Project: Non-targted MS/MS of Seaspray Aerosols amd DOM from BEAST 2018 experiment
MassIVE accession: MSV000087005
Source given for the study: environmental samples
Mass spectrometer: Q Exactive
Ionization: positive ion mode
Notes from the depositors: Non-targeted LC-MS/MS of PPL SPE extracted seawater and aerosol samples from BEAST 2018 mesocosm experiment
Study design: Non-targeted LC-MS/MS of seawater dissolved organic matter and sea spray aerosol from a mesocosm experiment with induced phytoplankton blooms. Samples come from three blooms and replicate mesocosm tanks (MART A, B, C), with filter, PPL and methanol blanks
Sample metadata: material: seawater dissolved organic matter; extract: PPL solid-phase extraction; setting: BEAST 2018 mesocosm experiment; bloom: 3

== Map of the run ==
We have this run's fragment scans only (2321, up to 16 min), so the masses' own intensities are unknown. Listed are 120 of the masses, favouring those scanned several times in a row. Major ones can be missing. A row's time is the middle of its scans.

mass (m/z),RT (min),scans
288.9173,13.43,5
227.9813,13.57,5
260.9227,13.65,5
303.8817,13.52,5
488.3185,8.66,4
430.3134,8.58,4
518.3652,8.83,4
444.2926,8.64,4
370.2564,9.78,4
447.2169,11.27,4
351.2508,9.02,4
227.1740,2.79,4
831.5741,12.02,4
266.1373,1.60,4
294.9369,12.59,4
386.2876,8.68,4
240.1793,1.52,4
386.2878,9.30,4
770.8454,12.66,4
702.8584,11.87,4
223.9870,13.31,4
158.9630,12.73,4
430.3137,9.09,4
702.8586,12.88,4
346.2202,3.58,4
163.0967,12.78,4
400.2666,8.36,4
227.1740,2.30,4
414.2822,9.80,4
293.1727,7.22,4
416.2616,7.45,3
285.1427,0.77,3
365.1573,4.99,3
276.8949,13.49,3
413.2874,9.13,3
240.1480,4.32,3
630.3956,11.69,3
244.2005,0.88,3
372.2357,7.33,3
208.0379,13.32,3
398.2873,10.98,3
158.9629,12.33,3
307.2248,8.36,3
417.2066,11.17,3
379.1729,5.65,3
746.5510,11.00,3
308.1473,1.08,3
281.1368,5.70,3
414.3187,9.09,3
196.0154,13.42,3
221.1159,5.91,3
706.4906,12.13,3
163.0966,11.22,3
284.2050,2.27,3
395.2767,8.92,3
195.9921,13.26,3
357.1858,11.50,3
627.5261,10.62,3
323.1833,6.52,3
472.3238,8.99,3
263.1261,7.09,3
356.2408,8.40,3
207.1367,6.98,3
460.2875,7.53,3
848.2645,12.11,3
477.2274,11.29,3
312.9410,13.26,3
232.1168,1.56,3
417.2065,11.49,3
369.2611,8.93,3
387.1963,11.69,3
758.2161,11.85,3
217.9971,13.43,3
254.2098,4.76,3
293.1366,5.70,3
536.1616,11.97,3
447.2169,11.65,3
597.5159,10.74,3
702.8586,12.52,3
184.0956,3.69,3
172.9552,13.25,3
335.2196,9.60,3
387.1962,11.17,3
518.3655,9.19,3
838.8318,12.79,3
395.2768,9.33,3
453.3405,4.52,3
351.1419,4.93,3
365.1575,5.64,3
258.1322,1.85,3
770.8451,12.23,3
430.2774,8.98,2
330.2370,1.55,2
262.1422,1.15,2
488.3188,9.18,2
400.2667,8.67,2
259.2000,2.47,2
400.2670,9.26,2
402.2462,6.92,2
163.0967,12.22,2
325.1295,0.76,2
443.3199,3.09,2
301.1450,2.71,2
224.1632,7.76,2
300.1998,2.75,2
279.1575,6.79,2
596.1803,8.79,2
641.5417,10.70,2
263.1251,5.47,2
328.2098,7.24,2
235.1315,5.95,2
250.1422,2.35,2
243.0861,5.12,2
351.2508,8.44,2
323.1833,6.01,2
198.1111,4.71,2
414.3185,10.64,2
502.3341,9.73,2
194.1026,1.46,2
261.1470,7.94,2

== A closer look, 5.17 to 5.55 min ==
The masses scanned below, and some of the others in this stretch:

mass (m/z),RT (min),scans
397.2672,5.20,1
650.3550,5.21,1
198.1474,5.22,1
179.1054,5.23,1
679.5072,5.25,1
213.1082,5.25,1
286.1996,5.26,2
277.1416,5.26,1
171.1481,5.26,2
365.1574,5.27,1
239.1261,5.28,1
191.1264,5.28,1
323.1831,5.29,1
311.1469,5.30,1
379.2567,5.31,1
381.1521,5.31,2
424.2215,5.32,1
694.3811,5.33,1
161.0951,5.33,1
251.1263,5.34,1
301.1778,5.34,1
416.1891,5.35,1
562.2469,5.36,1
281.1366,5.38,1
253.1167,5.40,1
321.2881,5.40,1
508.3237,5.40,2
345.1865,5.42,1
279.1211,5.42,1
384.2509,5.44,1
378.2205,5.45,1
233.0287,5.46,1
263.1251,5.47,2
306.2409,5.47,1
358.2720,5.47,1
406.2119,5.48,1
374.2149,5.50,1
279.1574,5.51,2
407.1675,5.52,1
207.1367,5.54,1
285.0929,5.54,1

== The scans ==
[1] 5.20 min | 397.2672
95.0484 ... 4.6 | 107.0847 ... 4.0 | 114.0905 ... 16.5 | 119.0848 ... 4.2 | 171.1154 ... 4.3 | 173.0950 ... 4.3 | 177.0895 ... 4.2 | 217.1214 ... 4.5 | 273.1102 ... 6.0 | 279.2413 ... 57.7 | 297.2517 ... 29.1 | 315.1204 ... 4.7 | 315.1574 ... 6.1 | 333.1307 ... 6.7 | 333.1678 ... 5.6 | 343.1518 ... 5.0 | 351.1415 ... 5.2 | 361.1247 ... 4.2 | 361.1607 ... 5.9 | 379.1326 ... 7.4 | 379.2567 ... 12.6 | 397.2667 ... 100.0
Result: Likely formula C21H36N2O5 ([M+H]+, ion C21H37N2O5+).
Assigned peaks: 95.0484 C6H7O+; 107.0847 C8H11+; 114.0905 C6H12NO+; 119.0848 C9H11+; 171.1154 C13H15+; 173.0950 C12H13O+; 177.0895 C11H13O2+; 217.1214 C14H17O2+; 279.2413 C17H31N2O+; 297.2517 C17H33N2O2+; 379.2567 C21H35N2O4+ loss of H2O; 397.2667 C21H37N2O5+ precursor

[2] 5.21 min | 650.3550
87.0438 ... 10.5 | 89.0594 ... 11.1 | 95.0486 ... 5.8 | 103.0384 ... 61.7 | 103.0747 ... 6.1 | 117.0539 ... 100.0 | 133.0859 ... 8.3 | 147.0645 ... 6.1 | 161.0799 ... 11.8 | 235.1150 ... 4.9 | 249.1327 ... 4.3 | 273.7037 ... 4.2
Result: Likely COC(=O)COCCOCCOCCOCCOCCOCCOCCOCCOCCOCCOCCOCC(=O)O (C27H52O16, [M+NH4]+). Class: Carboxylic acids and derivatives.
Assigned peaks: 87.0438 C4H7O2+; 89.0594 C4H9O2+; 95.0486 C6H7O+; 103.0384 C4H7O3+; 103.0747 C5H11O2+; 117.0539 C5H9O3+; 133.0859 C6H13O3+; 147.0645 C6H11O4+; 161.0799 C7H13O4+
Possible structures for C27H52O16 [M+NH4]+ (probability): COC(=O)COCCOCCOCCOCCOCCOCCOCCOCCOCCOCCOCCOCC(=O)O: 0.70; not listed: 0.30

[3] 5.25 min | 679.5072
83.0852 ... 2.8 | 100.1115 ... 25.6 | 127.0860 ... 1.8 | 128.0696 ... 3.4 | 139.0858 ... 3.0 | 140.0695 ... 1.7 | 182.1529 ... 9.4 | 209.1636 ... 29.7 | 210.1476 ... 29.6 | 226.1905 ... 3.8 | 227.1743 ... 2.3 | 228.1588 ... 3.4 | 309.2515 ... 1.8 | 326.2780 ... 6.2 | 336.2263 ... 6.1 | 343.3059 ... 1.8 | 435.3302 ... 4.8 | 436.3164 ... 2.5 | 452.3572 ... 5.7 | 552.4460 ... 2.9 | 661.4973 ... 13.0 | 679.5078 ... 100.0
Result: [M+H]+ of C36H66N6O6; a weak lead is O=C1CCCCC(=O)NCCCCCCNC(=O)CCCCC(=O)NCCCCCCNC(=O)CCCCC(=O)NCCCCCCN1 or something close to it.
Assigned peaks: 83.0852 C6H11+; 100.1115 C6H14N+; 127.0860 C6H11N2O+; 128.0696 C6H10NO2+; 139.0858 C7H11N2O+; 140.0695 C7H10NO2+; 182.1529 C11H20NO+; 209.1636 C12H21N2O+; 210.1476 C12H20NO2+; 226.1905 C12H24N3O+; 227.1743 C12H23N2O2+; 228.1588 C12H22NO3+; 309.2515 C18H33N2O2+; 326.2780 C18H36N3O2+; 336.2263 C18H30N3O3+; 435.3302 C24H43N4O3+; 452.3572 C24H46N5O3+; 661.4973 C36H65N6O5+ loss of H2O; 679.5078 C36H67N6O6+ precursor
Possible structures for C36H66N6O6 [M+H]+ (probability): O=C1CCCCC(=O)NCCCCCCNC(=O)CCCCC(=O)NCCCCCCNC(=O)CCCCC(=O)NCCCCCCN1: 0.35; not listed: 0.65

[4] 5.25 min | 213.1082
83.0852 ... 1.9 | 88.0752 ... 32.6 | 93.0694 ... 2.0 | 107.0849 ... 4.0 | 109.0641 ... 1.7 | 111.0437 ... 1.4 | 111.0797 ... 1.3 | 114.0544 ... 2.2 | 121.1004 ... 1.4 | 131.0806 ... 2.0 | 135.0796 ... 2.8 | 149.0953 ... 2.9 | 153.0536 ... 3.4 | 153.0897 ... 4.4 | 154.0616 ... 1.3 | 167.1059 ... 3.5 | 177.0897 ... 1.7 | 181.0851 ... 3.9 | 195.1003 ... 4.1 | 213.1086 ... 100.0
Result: Ion formula C9H18NaO4+; adduct and structure open. Another ion of the same compound would help confirm this.

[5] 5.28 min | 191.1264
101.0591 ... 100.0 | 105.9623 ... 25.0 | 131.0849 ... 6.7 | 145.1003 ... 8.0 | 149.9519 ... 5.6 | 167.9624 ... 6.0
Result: Likely formula C9H18O4 ([M+H]+, ion C9H19O4+).
Assigned peaks: 101.0591 C5H9O2+ loss of C4H10O2
Possible structures for C9H18O4 [M+H]+ (probability): 1-(1-methoxypropan-2-yloxy)propan-2-yl acetate, COCC(C)OCC(C)OC(C)=O: 0.11; not listed: 0.89

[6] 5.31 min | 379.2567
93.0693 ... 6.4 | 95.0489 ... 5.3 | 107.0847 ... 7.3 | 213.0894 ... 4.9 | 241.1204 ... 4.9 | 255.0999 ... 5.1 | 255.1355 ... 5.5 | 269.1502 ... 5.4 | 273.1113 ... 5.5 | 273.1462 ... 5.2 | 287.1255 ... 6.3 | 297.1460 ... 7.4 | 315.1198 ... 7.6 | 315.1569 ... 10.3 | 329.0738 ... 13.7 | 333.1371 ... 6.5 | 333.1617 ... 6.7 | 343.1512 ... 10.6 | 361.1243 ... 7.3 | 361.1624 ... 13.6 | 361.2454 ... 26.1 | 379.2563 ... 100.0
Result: Tentative composition C21H35N2O4+. Another ion of the same compound would help confirm this.

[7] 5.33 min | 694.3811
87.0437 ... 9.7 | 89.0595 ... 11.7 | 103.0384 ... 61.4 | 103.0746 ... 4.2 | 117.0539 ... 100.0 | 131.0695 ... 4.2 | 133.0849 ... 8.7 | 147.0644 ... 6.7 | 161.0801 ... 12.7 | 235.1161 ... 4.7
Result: [M+NH4]+ of C29H56O17; best candidate, uncertain: COC(=O)COCCOCCOCCOCCOCCOCCOCCOCCOCCOCCOCCOCCOCC(=O)O. Class: Carboxylic acids and derivatives.
Assigned peaks: 87.0437 C4H7O2+; 89.0595 C4H9O2+; 103.0384 C4H7O3+; 103.0746 C5H11O2+; 117.0539 C5H9O3+; 131.0695 C6H11O3+; 133.0849 C6H13O3+; 147.0644 C6H11O4+; 161.0801 C7H13O4+; 235.1161 C10H19O6+
Possible structures for C29H56O17 [M+NH4]+ (probability): COC(=O)COCCOCCOCCOCCOCCOCCOCCOCCOCCOCCOCCOCCOCC(=O)O: 0.62; not listed: 0.38

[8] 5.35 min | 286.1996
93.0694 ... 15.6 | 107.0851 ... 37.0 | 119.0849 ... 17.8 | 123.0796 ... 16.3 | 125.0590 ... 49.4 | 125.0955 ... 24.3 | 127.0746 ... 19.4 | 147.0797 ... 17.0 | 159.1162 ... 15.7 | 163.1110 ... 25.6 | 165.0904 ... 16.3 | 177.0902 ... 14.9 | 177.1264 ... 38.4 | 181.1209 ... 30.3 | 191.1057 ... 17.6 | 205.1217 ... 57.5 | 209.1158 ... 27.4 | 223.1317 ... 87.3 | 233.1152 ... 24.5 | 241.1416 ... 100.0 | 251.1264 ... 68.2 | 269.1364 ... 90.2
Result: Tentative composition C15H28NO4+.
Assigned peaks: 93.0694 C7H9+; 107.0851 C8H11+; 119.0849 C9H11+; 123.0796 C8H11O+; 125.0590 C7H9O2+; 125.0955 C8H13O+; 127.0746 C7H11O2+; 147.0797 C10H11O+; 159.1162 C12H15+; 177.1264 C12H17O+; 181.1209 C11H17O2+; 191.1057 C12H15O2+; 205.1217 C13H17O2+; 209.1158 C12H17O3+; 223.1317 C13H19O3+; 241.1416 C13H21O4+ loss of C2H7N

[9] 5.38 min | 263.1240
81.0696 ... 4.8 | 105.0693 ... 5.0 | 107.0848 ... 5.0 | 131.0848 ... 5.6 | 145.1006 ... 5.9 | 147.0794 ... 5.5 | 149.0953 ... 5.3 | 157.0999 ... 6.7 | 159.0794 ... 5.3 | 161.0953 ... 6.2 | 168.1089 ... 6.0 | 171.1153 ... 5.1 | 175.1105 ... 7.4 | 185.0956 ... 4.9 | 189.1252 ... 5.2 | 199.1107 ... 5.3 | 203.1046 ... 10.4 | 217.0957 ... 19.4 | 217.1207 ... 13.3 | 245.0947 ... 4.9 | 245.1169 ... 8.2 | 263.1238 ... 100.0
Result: Mass differences fit C2H2O3 to 189.1252. Small ions: 149.0953 C10H13O+, 107.0848 C8H11+, 105.0693 C8H9+, 81.0696 C6H9+. Formula: undetermined. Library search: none.

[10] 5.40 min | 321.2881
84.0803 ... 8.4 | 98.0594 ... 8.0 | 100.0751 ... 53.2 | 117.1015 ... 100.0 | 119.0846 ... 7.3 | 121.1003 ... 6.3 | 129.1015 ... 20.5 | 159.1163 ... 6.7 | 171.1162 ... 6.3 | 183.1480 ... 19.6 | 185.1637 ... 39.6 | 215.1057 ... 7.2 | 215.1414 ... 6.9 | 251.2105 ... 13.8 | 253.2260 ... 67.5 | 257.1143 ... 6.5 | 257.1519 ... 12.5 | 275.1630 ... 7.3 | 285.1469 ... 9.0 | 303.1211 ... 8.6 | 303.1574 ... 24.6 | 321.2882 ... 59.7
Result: Tentative composition C20H37N2O+. A better scan would help confirm this.
Assigned peaks: 84.0803 C5H10N+; 98.0594 C5H8NO+; 100.0751 C5H10NO+; 117.1015 C5H13N2O+; 119.0846 C9H11+; 121.1003 C9H13+; 129.1015 C6H13N2O+; 159.1163 C12H15+; 171.1162 C13H15+; 183.1480 C10H19N2O+; 185.1637 C10H21N2O+; 251.2105 C15H27N2O+ loss of C5H10; 253.2260 C15H29N2O+ loss of C5H8; 321.2882 C20H37N2O+ precursor

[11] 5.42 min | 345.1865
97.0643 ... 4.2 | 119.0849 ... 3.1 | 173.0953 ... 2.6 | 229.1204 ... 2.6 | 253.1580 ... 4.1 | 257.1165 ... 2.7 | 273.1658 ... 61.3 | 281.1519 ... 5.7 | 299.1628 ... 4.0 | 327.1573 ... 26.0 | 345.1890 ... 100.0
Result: Small ions: 119.0849 C9H11+, 97.0643 C6H9O+. Formula: undetermined. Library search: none.

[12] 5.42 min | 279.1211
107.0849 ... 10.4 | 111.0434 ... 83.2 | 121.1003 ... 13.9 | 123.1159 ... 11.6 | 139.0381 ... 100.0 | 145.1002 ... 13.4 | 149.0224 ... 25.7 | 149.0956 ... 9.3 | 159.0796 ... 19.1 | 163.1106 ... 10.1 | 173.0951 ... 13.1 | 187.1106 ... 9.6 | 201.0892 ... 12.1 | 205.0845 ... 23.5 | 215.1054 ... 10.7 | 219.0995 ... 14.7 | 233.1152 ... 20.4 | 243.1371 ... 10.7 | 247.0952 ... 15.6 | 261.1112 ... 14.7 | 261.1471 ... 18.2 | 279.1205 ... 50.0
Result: Ion formula C15H19O5+; adduct and structure open.
Assigned peaks: 107.0849 C8H11+; 111.0434 C6H7O2+; 121.1003 C9H13+; 123.1159 C9H15+; 139.0381 C7H7O3+; 145.1002 C11H13+; 149.0224 C8H5O3+; 149.0956 C10H13O+; 159.0796 C11H11O+; 163.1106 C11H15O+; 173.0951 C12H13O+; 187.1106 C13H15O+ loss of C2H4O4; 201.0892 C13H13O2+ loss of C2H6O3; 205.0845 C12H13O3+ loss of C3H6O2; 215.1054 C14H15O2+ loss of CH2O2 + H2O; 219.0995 C13H15O3+ loss of C2H4O2; 233.1152 C14H17O3+ loss of CH2O2; 247.0952 C14H15O4+ loss of CH4O; 261.1112 C15H17O4+ loss of H2O; 279.1205 C15H19O5+ precursor

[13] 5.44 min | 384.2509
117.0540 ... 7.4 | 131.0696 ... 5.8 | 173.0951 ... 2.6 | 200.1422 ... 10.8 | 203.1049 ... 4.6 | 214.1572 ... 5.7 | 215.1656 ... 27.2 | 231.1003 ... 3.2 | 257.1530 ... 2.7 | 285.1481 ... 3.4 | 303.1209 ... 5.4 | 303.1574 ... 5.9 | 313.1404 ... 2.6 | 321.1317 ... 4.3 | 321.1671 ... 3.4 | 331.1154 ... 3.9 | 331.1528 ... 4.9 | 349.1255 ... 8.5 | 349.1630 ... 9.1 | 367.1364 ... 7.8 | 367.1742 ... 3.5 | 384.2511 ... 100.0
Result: Tentative composition C24H34NO3+.
Assigned peaks: 117.0540 C5H9O3+; 131.0696 C6H11O3+; 173.0951 C12H13O+; 200.1422 C14H18N+; 203.1049 C13H15O2+; 214.1572 C15H20N+; 215.1656 C15H21N+•; 231.1003 C14H15O3+; 384.2511 C24H34NO3+ precursor

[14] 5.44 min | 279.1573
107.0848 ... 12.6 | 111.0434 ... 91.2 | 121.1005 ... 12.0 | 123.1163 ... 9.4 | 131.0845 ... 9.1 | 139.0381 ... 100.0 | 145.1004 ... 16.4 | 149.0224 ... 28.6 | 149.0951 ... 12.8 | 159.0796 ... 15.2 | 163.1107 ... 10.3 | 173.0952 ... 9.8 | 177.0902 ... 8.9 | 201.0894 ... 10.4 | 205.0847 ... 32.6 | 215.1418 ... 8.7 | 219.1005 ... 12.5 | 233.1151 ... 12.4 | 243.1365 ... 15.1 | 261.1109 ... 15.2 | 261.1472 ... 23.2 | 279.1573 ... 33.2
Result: Ion formula C16H23O4+; adduct and structure open.
Assigned peaks: 107.0848 C8H11+; 111.0434 C6H7O2+; 121.1005 C9H13+; 123.1163 C9H15+; 131.0845 C10H11+; 139.0381 C7H7O3+; 145.1004 C11H13+; 149.0224 C8H5O3+; 149.0951 C10H13O+; 159.0796 C11H11O+; 163.1107 C11H15O+; 173.0952 C12H13O+; 177.0902 C11H13O2+; 201.0894 C13H13O2+; 205.0847 C12H13O3+ loss of C4H10O; 215.1418 C15H19O+ loss of CH2O2 + H2O; 219.1005 C13H15O3+ loss of C3H8O; 233.1151 C14H17O3+ loss of C2H6O; 243.1365 C16H19O2+ loss of 2 H2O; 261.1472 C16H21O3+ loss of H2O; 279.1573 C16H23O4+ precursor

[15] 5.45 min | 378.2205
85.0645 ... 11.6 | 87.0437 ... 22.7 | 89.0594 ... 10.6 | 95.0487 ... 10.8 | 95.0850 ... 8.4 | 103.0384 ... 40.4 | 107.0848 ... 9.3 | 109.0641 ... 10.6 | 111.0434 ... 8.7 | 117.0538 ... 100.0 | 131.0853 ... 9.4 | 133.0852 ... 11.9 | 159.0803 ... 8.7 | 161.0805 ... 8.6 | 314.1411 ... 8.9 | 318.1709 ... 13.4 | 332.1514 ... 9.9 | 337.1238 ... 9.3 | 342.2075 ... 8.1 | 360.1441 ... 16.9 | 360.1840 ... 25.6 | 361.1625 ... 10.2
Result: Small ions: 133.0852 C6H13O3+, 117.0538 C5H9O3+, 111.0434 C6H7O2+, 109.0641 C7H9O+, 107.0848 C8H11+, 103.0384 C4H7O3+, 95.0850 C7H11+, 95.0487 C6H7O+, 89.0594 C4H9O2+, 87.0437 C4H7O2+, 85.0645 C5H9O+. Candidate ion formulas, none certain: C16H32N3O7+ 0.21. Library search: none.

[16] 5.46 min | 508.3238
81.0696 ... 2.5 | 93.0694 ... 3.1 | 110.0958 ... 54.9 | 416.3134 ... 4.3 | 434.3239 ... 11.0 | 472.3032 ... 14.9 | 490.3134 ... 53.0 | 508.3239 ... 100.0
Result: Ion formula C28H46NO7+; adduct and structure open.
Assigned peaks: 81.0696 C6H9+; 93.0694 C7H9+; 110.0958 C7H12N+; 416.3134 C26H42NO3+ loss of C2H4O4; 434.3239 C26H44NO4+ loss of C2H2O3; 472.3032 C28H42NO5+ loss of 2 H2O; 490.3134 C28H44NO6+ loss of H2O; 508.3239 C28H46NO7+ precursor

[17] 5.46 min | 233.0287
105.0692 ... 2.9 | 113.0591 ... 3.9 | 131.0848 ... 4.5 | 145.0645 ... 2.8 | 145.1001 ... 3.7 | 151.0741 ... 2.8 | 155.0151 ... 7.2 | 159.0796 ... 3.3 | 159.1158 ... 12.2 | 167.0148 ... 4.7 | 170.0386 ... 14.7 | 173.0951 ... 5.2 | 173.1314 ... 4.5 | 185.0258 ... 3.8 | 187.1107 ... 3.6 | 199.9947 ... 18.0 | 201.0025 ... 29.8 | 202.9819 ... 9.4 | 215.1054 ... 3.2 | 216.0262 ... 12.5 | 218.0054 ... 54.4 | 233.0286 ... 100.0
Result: Likely formula C9H12O3S2 ([M+H]+, ion C9H13O3S2+).
Assigned peaks: 105.0692 C8H9+; 113.0591 C6H9O2+; 151.0741 C9H11O2+ loss of H2OS2; 155.0151 C7H7O2S+ loss of C2H6OS; 167.0148 C8H7O2S+; 170.0386 C8H10O2S+•; 185.0258 C8H9O3S+ loss of CH4S; 199.9947 C8H8O2S2+•; 201.0025 C8H9O2S2+ loss of CH4O; 202.9819 C7H7O3S2+ loss of C2H6; 216.0262 C9H12O2S2+•; 218.0054 C8H10O3S2+•; 233.0286 C9H13O3S2+ precursor

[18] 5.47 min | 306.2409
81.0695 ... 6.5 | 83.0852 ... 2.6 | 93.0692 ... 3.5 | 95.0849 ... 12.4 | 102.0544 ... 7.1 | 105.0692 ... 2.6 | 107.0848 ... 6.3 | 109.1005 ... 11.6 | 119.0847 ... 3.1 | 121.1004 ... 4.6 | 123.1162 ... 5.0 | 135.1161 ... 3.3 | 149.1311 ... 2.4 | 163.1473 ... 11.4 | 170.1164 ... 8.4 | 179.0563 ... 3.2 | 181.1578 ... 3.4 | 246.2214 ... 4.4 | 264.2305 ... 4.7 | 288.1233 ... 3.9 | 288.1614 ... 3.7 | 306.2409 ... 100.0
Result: Ion formula C19H32NO2+; adduct and structure open.
Assigned peaks: 81.0695 C6H9+; 83.0852 C6H11+; 93.0692 C7H9+; 95.0849 C7H11+; 102.0544 C4H8NO2+; 105.0692 C8H9+; 107.0848 C8H11+; 109.1005 C8H13+; 119.0847 C9H11+; 121.1004 C9H13+; 123.1162 C9H15+; 135.1161 C10H15+; 149.1311 C11H17+; 163.1473 C12H19+; 170.1164 C9H16NO2+; 181.1578 C12H21O+; 264.2305 C17H30NO+ loss of C2H2O; 306.2409 C19H32NO2+ precursor

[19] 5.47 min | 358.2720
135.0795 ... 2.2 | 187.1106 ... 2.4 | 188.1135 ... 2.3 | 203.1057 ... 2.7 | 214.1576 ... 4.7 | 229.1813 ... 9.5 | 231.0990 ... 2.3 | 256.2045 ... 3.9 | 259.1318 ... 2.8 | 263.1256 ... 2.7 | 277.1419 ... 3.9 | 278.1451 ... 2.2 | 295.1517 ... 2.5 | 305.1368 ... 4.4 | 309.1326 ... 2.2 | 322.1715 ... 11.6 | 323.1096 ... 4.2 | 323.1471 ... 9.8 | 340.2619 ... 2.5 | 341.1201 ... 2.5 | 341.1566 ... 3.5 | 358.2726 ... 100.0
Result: Mass differences fit H2O to 340.2619. Small ions: 135.0795 C9H11O+. Formula: undetermined. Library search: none.

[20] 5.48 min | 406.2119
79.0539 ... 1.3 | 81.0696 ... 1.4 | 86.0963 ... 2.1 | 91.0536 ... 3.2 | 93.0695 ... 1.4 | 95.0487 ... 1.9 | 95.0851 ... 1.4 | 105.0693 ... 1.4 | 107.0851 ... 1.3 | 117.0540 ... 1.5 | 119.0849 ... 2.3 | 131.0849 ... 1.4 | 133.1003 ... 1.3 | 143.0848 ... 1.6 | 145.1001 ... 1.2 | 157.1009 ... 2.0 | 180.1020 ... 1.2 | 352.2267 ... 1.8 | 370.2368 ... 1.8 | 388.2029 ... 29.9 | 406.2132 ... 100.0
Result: Tentative composition C23H33ClNO3+.

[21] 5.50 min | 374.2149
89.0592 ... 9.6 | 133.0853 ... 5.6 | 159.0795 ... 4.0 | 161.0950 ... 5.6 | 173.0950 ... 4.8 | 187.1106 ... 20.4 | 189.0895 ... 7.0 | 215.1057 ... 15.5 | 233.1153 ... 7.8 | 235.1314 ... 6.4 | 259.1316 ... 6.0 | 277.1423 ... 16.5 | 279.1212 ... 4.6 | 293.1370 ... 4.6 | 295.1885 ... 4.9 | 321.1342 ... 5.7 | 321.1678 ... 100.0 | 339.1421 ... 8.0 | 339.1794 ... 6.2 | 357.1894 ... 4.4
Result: Likely formula C18H28O7 ([M+NH4]+, ion C18H32NO7+).
Assigned peaks: 89.0592 C4H9O2+; 133.0853 C6H13O3+; 159.0795 C11H11O+; 161.0950 C11H13O+; 173.0950 C12H13O+; 187.1106 C13H15O+; 189.0895 C12H13O2+; 259.1316 C16H19O3+; 277.1423 C16H21O4+; 279.1212 C15H19O5+; 293.1370 C16H21O5+; 295.1885 C17H27O4+ loss of CH5NO3; 321.1678 C18H25O5+ loss of 2 H2O + NH3; 357.1894 C18H29O7+ loss of NH3

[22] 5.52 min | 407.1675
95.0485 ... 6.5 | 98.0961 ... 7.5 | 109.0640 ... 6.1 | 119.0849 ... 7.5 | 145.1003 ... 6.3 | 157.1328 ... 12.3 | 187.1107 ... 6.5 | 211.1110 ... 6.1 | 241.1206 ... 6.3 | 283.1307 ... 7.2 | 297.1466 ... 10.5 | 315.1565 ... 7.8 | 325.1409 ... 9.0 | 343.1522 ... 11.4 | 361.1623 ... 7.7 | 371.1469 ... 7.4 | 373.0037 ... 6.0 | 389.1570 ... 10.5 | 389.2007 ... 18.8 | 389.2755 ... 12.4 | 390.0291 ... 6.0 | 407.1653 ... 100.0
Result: Likely formula C21H26O8 ([M+H]+, ion C21H27O8+).
Assigned peaks: 95.0485 C6H7O+; 109.0640 C7H9O+; 119.0849 C9H11+; 145.1003 C11H13+; 187.1107 C13H15O+; 211.1110 C15H15O+; 241.1206 C16H17O2+; 283.1307 C18H19O3+; 297.1466 C19H21O3+; 315.1565 C19H23O4+ loss of C2H4O4; 325.1409 C20H21O4+; 343.1522 C20H23O5+ loss of CH2O2 + H2O; 361.1623 C20H25O6+ loss of CH2O2; 371.1469 C21H23O6+ loss of 2 H2O; 389.1570 C21H25O7+ loss of H2O; 407.1653 C21H27O8+ precursor

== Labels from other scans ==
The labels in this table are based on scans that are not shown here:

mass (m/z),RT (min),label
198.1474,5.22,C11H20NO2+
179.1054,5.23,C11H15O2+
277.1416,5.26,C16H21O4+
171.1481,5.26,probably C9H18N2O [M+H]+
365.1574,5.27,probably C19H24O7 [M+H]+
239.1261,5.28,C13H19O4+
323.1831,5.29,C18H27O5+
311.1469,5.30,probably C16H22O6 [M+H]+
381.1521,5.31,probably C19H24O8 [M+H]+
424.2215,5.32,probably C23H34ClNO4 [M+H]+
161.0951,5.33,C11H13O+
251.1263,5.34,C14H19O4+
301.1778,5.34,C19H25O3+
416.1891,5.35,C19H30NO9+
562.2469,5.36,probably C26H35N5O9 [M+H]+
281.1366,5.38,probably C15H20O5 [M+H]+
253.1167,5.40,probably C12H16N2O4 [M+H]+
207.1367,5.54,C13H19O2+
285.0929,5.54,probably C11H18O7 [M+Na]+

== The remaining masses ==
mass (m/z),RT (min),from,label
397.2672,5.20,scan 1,probably C21H36N2O5 [M+H]+
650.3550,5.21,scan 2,"likely COC(=O)COCCOCCOCCOCCOCCOCCOCCOCCOCCOCCOCCOCC(=O)O, C27H52O16 [M+NH4]+, usually a lab contaminant"
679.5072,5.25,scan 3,"tentatively O=C1CCCCC(=O)NCCCCCCNC(=O)CCCCC(=O)NCCCCCCNC(=O)CCCCC(=O)NCCCCCCN1 or an isomer, C36H66N6O6 [M+H]+, usually a lab contaminant"
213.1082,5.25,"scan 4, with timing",probably [M+Na]+ of the molecule that gives 191.1264 (C9H18O4)
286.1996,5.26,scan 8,tentatively C15H28NO4+
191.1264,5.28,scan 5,probably C9H18O4 [M+H]+
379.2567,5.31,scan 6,tentatively C21H35N2O4+
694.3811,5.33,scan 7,"tentatively COC(=O)COCCOCCOCCOCCOCCOCCOCCOCCOCCOCCOCCOCCOCC(=O)O, C29H56O17 [M+NH4]+, usually a lab contaminant"
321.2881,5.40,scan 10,tentatively C20H37N2O+
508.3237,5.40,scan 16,C28H46NO7+
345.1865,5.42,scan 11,unknown
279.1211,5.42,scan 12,C15H19O5+
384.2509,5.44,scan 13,tentatively C24H34NO3+
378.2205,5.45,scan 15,unknown
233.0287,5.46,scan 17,probably C9H12O3S2 [M+H]+
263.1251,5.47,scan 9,unknown
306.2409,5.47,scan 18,C19H32NO2+
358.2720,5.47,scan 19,unknown
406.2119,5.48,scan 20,tentatively C23H33ClNO3+
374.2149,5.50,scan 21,probably C18H28O7 [M+NH4]+
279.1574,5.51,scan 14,C16H23O4+
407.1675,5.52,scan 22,probably C21H26O8 [M+H]+

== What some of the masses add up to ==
- At 5.28 min, 2 masses probably come from one molecule, C9H18O4: 191.1264 [M+H]+ and 213.1082 [M+Na]+.